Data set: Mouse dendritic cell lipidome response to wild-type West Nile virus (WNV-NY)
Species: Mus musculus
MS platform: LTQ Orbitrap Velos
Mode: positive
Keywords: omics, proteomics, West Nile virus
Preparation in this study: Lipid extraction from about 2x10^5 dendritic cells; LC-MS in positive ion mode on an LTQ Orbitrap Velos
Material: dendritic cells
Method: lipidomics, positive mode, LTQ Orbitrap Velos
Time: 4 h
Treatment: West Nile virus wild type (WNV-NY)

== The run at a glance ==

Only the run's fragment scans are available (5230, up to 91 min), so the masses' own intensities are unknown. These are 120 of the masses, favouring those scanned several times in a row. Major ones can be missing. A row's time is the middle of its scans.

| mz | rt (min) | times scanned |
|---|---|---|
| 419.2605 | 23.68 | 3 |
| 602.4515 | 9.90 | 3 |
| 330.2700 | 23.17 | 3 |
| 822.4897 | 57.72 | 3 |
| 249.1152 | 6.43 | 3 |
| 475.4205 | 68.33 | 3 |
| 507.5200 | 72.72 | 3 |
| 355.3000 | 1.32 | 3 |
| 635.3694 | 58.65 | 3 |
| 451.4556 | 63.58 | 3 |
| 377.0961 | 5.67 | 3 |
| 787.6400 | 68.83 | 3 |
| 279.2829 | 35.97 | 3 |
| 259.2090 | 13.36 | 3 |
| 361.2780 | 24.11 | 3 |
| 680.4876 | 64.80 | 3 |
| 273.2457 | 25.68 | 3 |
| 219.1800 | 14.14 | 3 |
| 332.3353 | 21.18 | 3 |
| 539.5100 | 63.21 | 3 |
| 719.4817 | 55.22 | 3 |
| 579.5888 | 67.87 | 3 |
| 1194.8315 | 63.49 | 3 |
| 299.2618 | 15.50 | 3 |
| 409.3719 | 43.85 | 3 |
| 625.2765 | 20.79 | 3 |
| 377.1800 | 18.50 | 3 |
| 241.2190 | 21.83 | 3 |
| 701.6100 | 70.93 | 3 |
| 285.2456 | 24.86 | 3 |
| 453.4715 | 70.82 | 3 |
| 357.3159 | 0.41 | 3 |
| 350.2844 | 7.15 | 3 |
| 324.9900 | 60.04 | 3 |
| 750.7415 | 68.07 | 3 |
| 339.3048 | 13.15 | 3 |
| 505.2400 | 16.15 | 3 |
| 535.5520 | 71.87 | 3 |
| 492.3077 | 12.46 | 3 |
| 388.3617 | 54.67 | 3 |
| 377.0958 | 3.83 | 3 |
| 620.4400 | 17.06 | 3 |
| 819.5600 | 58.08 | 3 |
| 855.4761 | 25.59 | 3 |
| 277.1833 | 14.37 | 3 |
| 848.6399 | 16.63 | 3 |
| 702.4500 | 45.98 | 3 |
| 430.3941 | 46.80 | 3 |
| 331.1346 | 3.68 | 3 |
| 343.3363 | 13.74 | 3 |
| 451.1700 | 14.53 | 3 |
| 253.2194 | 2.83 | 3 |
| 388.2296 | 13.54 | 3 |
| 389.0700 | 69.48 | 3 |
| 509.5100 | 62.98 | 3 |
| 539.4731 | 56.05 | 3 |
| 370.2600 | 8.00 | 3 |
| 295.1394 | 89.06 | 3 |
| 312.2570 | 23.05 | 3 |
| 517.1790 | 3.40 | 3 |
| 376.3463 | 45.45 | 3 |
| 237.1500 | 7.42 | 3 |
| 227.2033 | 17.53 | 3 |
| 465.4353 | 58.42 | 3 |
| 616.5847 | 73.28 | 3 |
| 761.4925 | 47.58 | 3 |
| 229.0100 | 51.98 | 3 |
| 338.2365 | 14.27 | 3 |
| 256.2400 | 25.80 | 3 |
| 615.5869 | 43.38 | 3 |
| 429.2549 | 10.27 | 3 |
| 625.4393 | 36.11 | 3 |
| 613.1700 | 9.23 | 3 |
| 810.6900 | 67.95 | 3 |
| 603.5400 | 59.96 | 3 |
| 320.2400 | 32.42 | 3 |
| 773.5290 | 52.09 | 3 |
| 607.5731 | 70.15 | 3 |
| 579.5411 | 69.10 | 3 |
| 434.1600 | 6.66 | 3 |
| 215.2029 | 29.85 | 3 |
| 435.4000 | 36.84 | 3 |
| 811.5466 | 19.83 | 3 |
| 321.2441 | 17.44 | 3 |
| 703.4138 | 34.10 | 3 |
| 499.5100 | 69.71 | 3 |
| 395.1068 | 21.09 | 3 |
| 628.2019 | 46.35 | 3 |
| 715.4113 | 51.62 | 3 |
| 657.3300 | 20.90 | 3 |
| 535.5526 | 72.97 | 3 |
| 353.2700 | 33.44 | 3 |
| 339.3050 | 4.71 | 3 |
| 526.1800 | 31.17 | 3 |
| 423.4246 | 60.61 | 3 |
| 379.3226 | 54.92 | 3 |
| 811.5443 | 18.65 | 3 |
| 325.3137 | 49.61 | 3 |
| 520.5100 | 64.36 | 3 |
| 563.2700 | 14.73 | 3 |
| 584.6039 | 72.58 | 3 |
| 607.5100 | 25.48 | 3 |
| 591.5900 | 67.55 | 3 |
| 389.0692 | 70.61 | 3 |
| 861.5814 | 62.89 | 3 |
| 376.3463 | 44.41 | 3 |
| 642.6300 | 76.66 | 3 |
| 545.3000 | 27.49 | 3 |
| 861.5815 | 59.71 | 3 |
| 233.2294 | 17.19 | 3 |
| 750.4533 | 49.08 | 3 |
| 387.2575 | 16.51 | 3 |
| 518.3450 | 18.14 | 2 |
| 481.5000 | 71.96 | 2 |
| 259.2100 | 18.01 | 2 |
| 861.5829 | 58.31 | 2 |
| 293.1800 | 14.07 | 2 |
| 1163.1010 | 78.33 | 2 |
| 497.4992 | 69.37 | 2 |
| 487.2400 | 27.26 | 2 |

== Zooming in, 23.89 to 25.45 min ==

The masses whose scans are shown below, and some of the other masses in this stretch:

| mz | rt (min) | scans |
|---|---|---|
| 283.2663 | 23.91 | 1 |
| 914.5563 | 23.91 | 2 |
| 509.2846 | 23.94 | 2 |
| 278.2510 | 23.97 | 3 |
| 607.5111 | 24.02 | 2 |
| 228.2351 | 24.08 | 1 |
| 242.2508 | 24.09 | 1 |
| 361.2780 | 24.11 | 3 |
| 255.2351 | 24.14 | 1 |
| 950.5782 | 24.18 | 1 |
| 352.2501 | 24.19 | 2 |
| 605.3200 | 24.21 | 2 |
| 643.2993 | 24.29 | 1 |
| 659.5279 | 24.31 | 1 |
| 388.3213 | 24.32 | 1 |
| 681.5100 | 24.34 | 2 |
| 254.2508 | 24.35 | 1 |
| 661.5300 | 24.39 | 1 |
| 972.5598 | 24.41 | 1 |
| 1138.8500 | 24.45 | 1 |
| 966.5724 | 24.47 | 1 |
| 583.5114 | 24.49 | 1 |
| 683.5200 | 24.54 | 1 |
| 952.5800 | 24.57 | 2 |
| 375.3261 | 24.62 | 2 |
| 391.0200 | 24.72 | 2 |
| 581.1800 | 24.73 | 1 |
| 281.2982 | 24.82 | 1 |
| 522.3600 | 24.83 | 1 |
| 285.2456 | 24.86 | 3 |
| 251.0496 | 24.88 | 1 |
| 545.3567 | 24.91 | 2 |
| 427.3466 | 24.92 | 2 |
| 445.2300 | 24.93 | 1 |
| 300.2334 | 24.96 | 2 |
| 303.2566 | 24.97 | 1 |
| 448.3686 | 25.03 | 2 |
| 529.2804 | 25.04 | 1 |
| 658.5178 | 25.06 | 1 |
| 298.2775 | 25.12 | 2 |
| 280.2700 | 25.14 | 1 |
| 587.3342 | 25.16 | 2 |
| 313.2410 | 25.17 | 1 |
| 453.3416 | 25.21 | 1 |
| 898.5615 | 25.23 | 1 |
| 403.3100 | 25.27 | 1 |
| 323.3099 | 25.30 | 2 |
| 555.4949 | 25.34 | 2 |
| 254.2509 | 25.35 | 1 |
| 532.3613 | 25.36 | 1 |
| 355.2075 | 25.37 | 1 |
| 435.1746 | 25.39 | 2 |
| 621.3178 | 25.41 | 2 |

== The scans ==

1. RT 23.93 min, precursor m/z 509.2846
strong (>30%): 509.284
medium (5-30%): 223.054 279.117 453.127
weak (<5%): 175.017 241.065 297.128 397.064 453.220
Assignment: C29H43NaO4P+; most likely C29H43O4P as [M+Na]+. No structure assigned. This ion alone may not settle the call.
Peak assignments: 453.220 C25H35NaO4P+ (C4H8 lost); 509.284 C29H43NaO4P+ (precursor)

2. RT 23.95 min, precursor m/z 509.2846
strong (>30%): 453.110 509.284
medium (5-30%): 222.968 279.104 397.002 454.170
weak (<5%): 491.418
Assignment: Ion formula probably C29H43NaO4P+. This ion alone may not settle the call. Some main peaks are unassigned, so the spectrum may be mixed.

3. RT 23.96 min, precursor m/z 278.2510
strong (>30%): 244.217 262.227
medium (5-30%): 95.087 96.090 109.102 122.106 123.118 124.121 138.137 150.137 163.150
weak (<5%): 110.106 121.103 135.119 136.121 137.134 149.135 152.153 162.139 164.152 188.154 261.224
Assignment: The ion is C18H32NO+. A better scan would help confirm this.

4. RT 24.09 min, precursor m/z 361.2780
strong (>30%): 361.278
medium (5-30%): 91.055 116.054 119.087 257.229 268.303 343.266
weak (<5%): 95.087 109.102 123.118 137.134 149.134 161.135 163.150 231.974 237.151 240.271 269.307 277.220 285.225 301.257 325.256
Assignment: C23H37O3+; most likely C23H36O3 as [M+H]+. No structure assigned.
Peak assignments: 91.055 C7H7+; 119.087 C9H11+; 123.118 C9H15+; 137.134 C10H17+; 149.134 C11H17+; 163.150 C12H19+; 237.151 C14H21O3+; 257.229 C19H29+; 277.220 C18H29O2+ (C5H8O lost); 285.225 C20H29O+ (C3H8O2 lost); 301.257 C21H33O+ (C2H4O2 lost); 325.256 C23H33O+ (2 H2O lost); 343.266 C23H35O2+ (H2O lost); 361.278 C23H37O3+ (precursor)

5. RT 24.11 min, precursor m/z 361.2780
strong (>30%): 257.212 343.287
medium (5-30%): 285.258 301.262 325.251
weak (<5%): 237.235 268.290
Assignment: C23H37O3+; most likely C23H36O3 as [M+H]+. No structure assigned. A better scan would help confirm this.
Peak assignments: 257.212 C15H29O3+; 285.258 C21H33+ (C2H4O3 lost)

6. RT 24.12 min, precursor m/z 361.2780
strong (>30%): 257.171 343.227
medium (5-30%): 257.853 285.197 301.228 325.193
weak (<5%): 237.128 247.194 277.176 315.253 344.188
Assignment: The ion is C23H37O3+. A better scan would help confirm this. Some main peaks are unassigned, so the spectrum may be mixed.

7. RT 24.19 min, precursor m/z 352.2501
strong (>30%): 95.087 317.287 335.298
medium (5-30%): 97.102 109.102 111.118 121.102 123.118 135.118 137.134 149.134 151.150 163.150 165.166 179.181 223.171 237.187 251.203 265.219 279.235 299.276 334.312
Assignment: Low-mass fragments fit 111.118 C8H15+, 97.102 C7H13+.

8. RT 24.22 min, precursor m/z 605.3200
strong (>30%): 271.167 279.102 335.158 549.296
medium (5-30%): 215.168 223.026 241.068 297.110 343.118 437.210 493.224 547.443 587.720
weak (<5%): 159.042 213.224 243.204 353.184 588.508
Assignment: Likely Bis (2,4-di-tert-butylphenyl) pentaerythritol diphosphite, CC(C)(C)c1ccc(OP2OCC3(CO2)COP(Oc2ccc(C(C)(C)C)cc2C(C)(C)C)OC3)c(C(C)(C)C)c1 (C33H50O6P2, [M+H]+). Likely class: Benzene and substituted derivatives. A better scan would help confirm this.
Candidates for C33H50O6P2 [M+H]+, with the chance of each: Bis (2,4-di-tert-butylphenyl) pentaerythritol diphosphite, CC(C)(C)c1ccc(OP2OCC3(CO2)COP(Oc2ccc(C(C)(C)C)cc2C(C)(C)C)OC3)c(C(C)(C)C)c1 0.73; not listed 0.27
Peak assignments: 215.168 C12H23O3+; 549.296 C30H47O5P2+ (C3H4O lost)

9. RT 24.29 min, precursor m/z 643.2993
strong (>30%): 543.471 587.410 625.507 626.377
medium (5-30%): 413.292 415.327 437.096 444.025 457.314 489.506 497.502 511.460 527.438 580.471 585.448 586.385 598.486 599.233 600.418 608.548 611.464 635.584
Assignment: Ion formula probably C33H50NaO7P2+. This ion alone may not settle the call.

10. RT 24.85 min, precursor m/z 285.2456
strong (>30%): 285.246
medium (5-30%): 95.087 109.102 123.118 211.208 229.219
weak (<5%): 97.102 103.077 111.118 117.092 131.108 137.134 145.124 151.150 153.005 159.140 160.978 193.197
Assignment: A weak lead: MG 14:0, C17H34O4, [M+H-H2O]+.
Peak assignments: 95.087 C7H11+; 97.102 C7H13+; 103.077 C5H11O2+; 109.102 C8H13+; 111.118 C8H15+; 117.092 C6H13O2+; 123.118 C9H15+; 131.108 C7H15O2+; 137.134 C10H17+; 151.150 C11H19+; 193.197 C14H25+ (C3H8O3 lost); 211.208 C14H27O+ (C3H6O2 lost); 229.219 C14H29O2+ (C3H4O lost); 285.246 C17H33O3+ (precursor)

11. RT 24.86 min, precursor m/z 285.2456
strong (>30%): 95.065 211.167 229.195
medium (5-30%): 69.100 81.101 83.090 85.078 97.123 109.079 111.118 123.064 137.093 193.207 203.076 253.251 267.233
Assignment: The ion is C17H33O3+. A better scan would help confirm this. Some main peaks are unassigned, so the spectrum may be mixed.

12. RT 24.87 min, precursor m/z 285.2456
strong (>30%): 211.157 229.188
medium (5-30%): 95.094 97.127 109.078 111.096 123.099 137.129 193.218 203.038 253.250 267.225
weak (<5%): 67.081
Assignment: The ion is C17H33O3+. A better scan would help confirm this. Some main peaks are unassigned, so the spectrum may be mixed.

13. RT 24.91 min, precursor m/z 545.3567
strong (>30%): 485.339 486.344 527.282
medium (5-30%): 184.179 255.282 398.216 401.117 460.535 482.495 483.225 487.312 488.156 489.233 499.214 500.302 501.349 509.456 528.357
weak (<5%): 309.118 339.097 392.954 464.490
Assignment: Losses from the precursor: C2H7N to 500.302, C2H4O2 to 485.339.

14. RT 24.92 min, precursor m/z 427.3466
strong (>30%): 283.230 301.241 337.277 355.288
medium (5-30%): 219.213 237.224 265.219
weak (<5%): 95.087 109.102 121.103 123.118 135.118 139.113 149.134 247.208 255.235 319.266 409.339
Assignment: Ion formula probably C25H47O5+. A better scan would help confirm this.
Peak assignments: 95.087 C7H11+; 109.102 C8H13+; 219.213 C16H27+; 237.224 C16H29O+; 265.219 C17H29O2+; 283.230 C17H31O3+; 301.241 C17H33O4+; 337.277 C21H37O3+ (C4H10O2 lost); 355.288 C21H39O4+ (C4H8O lost)

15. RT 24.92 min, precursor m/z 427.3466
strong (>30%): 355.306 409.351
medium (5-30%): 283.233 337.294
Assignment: Ion formula probably C25H47O5+. A better scan would help confirm this.
Peak assignments: 283.233 C17H31O3+; 337.294 C25H37+; 355.306 C25H39O+

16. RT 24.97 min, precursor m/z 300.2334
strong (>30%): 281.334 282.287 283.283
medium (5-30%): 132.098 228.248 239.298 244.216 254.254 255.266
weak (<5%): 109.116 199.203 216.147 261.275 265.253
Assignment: The ion is C18H31NNaO+. This ion alone may not settle the call. Some main peaks are unassigned, so the spectrum may be mixed.

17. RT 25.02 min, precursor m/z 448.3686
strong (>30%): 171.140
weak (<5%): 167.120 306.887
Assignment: Ion formula probably C24H50NO6+. A better scan would help confirm this.
Peak assignments: 171.140 C10H19O2+

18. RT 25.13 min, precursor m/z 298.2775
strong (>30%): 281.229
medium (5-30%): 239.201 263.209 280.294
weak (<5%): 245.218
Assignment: Ion formula probably C18H36NO2+. Some main peaks are unassigned, so the spectrum may be mixed.

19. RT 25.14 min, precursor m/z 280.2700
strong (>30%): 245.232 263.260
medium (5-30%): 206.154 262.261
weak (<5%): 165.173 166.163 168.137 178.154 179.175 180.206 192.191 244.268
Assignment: Losses from the precursor: H2O to 262.261, H2O + NH3 to 245.232.

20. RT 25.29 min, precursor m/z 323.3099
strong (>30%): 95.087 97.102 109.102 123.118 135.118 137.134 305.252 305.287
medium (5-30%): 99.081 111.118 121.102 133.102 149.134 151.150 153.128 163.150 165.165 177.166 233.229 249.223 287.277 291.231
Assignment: Low-mass fragments fit 111.118 C8H15+, 97.102 C7H13+. Ranked ion formulas (unconfirmed): C20H39N2O+ 0.08.

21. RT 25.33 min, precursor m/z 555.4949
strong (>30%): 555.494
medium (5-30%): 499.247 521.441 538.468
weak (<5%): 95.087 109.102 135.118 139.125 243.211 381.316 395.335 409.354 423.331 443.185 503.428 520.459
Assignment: Losses from the precursor: NH3 to 538.468, H2O + NH3 to 520.459. Ranked ion formulas (unconfirmed): C36H63N2O2+ 0.23.

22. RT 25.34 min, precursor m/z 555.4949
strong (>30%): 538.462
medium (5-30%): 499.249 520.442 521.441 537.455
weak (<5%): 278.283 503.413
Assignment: Ion formula probably C36H63N2O2+. This ion alone may not settle the call.
Peak assignments: 538.462 C36H60NO2+ (NH3 lost)

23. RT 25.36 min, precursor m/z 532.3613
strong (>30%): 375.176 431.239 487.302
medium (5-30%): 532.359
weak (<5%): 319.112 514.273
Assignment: Losses from the precursor: C2H7N to 487.302. Ranked ion formulas (unconfirmed): C38H46NO+ 0.32.

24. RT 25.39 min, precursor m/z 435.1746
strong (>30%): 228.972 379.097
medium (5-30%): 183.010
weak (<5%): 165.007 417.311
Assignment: The ion is C19H33O7P2+. A better scan would help confirm this. Some main peaks are unassigned, so the spectrum may be mixed.

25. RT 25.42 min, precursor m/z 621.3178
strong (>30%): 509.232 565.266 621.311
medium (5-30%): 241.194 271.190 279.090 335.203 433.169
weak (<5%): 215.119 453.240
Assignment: The ion is C33H51O7P2+. A better scan would help confirm this.

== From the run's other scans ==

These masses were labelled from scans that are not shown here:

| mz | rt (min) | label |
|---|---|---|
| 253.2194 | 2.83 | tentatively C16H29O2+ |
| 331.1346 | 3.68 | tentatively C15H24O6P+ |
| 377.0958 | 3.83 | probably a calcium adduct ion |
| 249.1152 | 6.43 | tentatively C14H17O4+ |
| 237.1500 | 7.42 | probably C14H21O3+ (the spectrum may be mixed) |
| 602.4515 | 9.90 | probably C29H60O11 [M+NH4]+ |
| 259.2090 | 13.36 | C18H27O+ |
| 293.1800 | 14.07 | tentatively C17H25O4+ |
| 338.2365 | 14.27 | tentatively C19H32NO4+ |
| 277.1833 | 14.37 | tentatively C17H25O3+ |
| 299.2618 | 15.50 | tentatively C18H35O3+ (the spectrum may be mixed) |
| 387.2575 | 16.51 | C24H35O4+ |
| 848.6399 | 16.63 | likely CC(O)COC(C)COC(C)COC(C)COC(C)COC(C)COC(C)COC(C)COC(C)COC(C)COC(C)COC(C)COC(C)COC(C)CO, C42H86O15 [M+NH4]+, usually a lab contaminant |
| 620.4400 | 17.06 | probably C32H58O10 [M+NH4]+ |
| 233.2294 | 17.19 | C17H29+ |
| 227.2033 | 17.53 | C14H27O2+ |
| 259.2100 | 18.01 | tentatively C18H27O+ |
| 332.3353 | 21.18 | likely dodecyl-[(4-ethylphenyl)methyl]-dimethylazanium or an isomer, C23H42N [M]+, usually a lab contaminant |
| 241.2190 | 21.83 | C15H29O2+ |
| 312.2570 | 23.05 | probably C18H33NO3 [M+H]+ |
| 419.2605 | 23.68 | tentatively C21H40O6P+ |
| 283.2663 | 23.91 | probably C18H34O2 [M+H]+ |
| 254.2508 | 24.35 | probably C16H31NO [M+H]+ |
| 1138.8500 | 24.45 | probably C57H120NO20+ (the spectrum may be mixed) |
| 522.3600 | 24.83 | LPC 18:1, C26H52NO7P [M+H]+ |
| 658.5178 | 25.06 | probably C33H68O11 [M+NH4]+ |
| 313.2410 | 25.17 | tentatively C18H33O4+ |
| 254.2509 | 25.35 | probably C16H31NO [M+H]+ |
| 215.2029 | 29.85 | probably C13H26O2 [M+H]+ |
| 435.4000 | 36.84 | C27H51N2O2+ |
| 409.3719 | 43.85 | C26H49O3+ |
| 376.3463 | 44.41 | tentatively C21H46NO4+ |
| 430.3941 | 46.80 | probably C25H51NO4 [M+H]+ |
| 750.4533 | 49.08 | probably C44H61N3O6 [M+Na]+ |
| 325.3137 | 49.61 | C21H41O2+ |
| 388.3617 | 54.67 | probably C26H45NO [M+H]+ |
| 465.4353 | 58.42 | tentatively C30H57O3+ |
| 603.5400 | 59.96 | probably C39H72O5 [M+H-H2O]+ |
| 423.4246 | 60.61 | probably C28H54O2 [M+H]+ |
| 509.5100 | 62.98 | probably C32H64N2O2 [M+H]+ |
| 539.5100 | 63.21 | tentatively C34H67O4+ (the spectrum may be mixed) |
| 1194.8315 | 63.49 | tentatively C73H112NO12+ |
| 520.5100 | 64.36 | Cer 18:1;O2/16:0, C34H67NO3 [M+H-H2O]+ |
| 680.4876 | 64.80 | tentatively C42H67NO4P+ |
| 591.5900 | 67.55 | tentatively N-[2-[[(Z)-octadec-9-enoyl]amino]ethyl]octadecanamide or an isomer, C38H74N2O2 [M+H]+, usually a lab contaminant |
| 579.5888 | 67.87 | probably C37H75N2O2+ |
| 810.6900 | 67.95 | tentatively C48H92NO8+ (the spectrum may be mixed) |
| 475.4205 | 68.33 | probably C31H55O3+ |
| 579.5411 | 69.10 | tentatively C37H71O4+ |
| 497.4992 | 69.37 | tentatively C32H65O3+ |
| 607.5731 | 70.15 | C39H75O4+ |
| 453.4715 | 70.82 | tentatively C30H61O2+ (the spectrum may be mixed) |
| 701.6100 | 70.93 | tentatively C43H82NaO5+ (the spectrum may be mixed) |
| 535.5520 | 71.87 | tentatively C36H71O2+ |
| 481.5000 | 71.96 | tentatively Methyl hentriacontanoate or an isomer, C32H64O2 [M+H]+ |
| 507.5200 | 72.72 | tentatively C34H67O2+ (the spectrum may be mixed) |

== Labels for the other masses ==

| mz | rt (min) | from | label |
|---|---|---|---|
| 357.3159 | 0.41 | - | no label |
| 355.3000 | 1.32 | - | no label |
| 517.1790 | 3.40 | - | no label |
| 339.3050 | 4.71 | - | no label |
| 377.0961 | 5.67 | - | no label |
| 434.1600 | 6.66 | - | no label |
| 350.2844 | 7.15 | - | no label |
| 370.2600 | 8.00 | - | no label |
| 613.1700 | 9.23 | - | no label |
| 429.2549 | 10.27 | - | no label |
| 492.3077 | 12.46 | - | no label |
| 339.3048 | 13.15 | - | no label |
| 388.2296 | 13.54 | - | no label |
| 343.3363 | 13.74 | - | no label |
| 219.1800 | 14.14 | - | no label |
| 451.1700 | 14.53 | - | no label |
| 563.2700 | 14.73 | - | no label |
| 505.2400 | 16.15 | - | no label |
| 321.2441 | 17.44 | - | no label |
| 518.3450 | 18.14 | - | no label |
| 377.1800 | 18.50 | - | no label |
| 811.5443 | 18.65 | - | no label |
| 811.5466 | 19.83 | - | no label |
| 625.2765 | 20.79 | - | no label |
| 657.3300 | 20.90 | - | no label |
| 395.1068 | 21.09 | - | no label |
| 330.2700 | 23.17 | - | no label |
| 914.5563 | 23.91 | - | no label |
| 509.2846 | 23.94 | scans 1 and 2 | probably C29H43O4P [M+Na]+ |
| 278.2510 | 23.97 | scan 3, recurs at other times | probably C18H32NO+ (perhaps background, or a peak's tail) |
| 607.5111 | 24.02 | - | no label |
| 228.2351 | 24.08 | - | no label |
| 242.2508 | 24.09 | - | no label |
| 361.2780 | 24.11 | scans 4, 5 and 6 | probably C23H36O3 [M+H]+ |
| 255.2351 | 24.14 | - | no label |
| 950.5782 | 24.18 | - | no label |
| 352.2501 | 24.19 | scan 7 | no label |
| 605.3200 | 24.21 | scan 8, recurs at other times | likely Bis (2,4-di-tert-butylphenyl) pentaerythritol diphosphite, C33H50O6P2 [M+H]+, usually a lab contaminant (perhaps background, or a peak's tail) |
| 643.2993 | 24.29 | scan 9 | tentatively C33H50NaO7P2+ |
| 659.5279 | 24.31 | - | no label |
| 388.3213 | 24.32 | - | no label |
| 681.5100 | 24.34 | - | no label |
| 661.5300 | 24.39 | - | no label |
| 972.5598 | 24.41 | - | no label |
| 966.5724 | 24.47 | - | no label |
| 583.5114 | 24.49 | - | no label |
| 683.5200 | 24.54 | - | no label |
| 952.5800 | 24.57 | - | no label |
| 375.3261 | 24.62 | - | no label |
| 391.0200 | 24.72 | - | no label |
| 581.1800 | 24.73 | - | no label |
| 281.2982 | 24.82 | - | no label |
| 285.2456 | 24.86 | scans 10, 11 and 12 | tentatively MG 14:0, C17H34O4 [M+H-H2O]+ |
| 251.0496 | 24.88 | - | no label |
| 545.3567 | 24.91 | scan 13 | no label |
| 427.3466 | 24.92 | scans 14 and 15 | tentatively C25H47O5+ |
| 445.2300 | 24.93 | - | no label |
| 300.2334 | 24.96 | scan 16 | probably C18H31NNaO+ (the spectrum may be mixed) |
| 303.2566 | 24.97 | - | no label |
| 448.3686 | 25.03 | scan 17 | tentatively C24H50NO6+ |
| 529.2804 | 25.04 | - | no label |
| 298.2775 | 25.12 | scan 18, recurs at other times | tentatively C18H36NO2+ (the spectrum may be mixed) (perhaps background, or a peak's tail) |
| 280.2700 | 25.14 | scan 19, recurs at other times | no label (perhaps background, or a peak's tail) |
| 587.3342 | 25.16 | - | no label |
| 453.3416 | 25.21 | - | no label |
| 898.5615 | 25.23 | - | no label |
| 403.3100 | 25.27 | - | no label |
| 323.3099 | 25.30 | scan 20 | no label |
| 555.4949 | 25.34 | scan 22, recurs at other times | tentatively C36H63N2O2+ (perhaps background, or a peak's tail) |
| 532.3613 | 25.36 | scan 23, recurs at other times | no label (perhaps background, or a peak's tail) |
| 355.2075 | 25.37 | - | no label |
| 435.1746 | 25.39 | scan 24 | probably C19H33O7P2+ (the spectrum may be mixed) |
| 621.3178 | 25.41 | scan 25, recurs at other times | probably C33H51O7P2+ (perhaps background, or a peak's tail) |
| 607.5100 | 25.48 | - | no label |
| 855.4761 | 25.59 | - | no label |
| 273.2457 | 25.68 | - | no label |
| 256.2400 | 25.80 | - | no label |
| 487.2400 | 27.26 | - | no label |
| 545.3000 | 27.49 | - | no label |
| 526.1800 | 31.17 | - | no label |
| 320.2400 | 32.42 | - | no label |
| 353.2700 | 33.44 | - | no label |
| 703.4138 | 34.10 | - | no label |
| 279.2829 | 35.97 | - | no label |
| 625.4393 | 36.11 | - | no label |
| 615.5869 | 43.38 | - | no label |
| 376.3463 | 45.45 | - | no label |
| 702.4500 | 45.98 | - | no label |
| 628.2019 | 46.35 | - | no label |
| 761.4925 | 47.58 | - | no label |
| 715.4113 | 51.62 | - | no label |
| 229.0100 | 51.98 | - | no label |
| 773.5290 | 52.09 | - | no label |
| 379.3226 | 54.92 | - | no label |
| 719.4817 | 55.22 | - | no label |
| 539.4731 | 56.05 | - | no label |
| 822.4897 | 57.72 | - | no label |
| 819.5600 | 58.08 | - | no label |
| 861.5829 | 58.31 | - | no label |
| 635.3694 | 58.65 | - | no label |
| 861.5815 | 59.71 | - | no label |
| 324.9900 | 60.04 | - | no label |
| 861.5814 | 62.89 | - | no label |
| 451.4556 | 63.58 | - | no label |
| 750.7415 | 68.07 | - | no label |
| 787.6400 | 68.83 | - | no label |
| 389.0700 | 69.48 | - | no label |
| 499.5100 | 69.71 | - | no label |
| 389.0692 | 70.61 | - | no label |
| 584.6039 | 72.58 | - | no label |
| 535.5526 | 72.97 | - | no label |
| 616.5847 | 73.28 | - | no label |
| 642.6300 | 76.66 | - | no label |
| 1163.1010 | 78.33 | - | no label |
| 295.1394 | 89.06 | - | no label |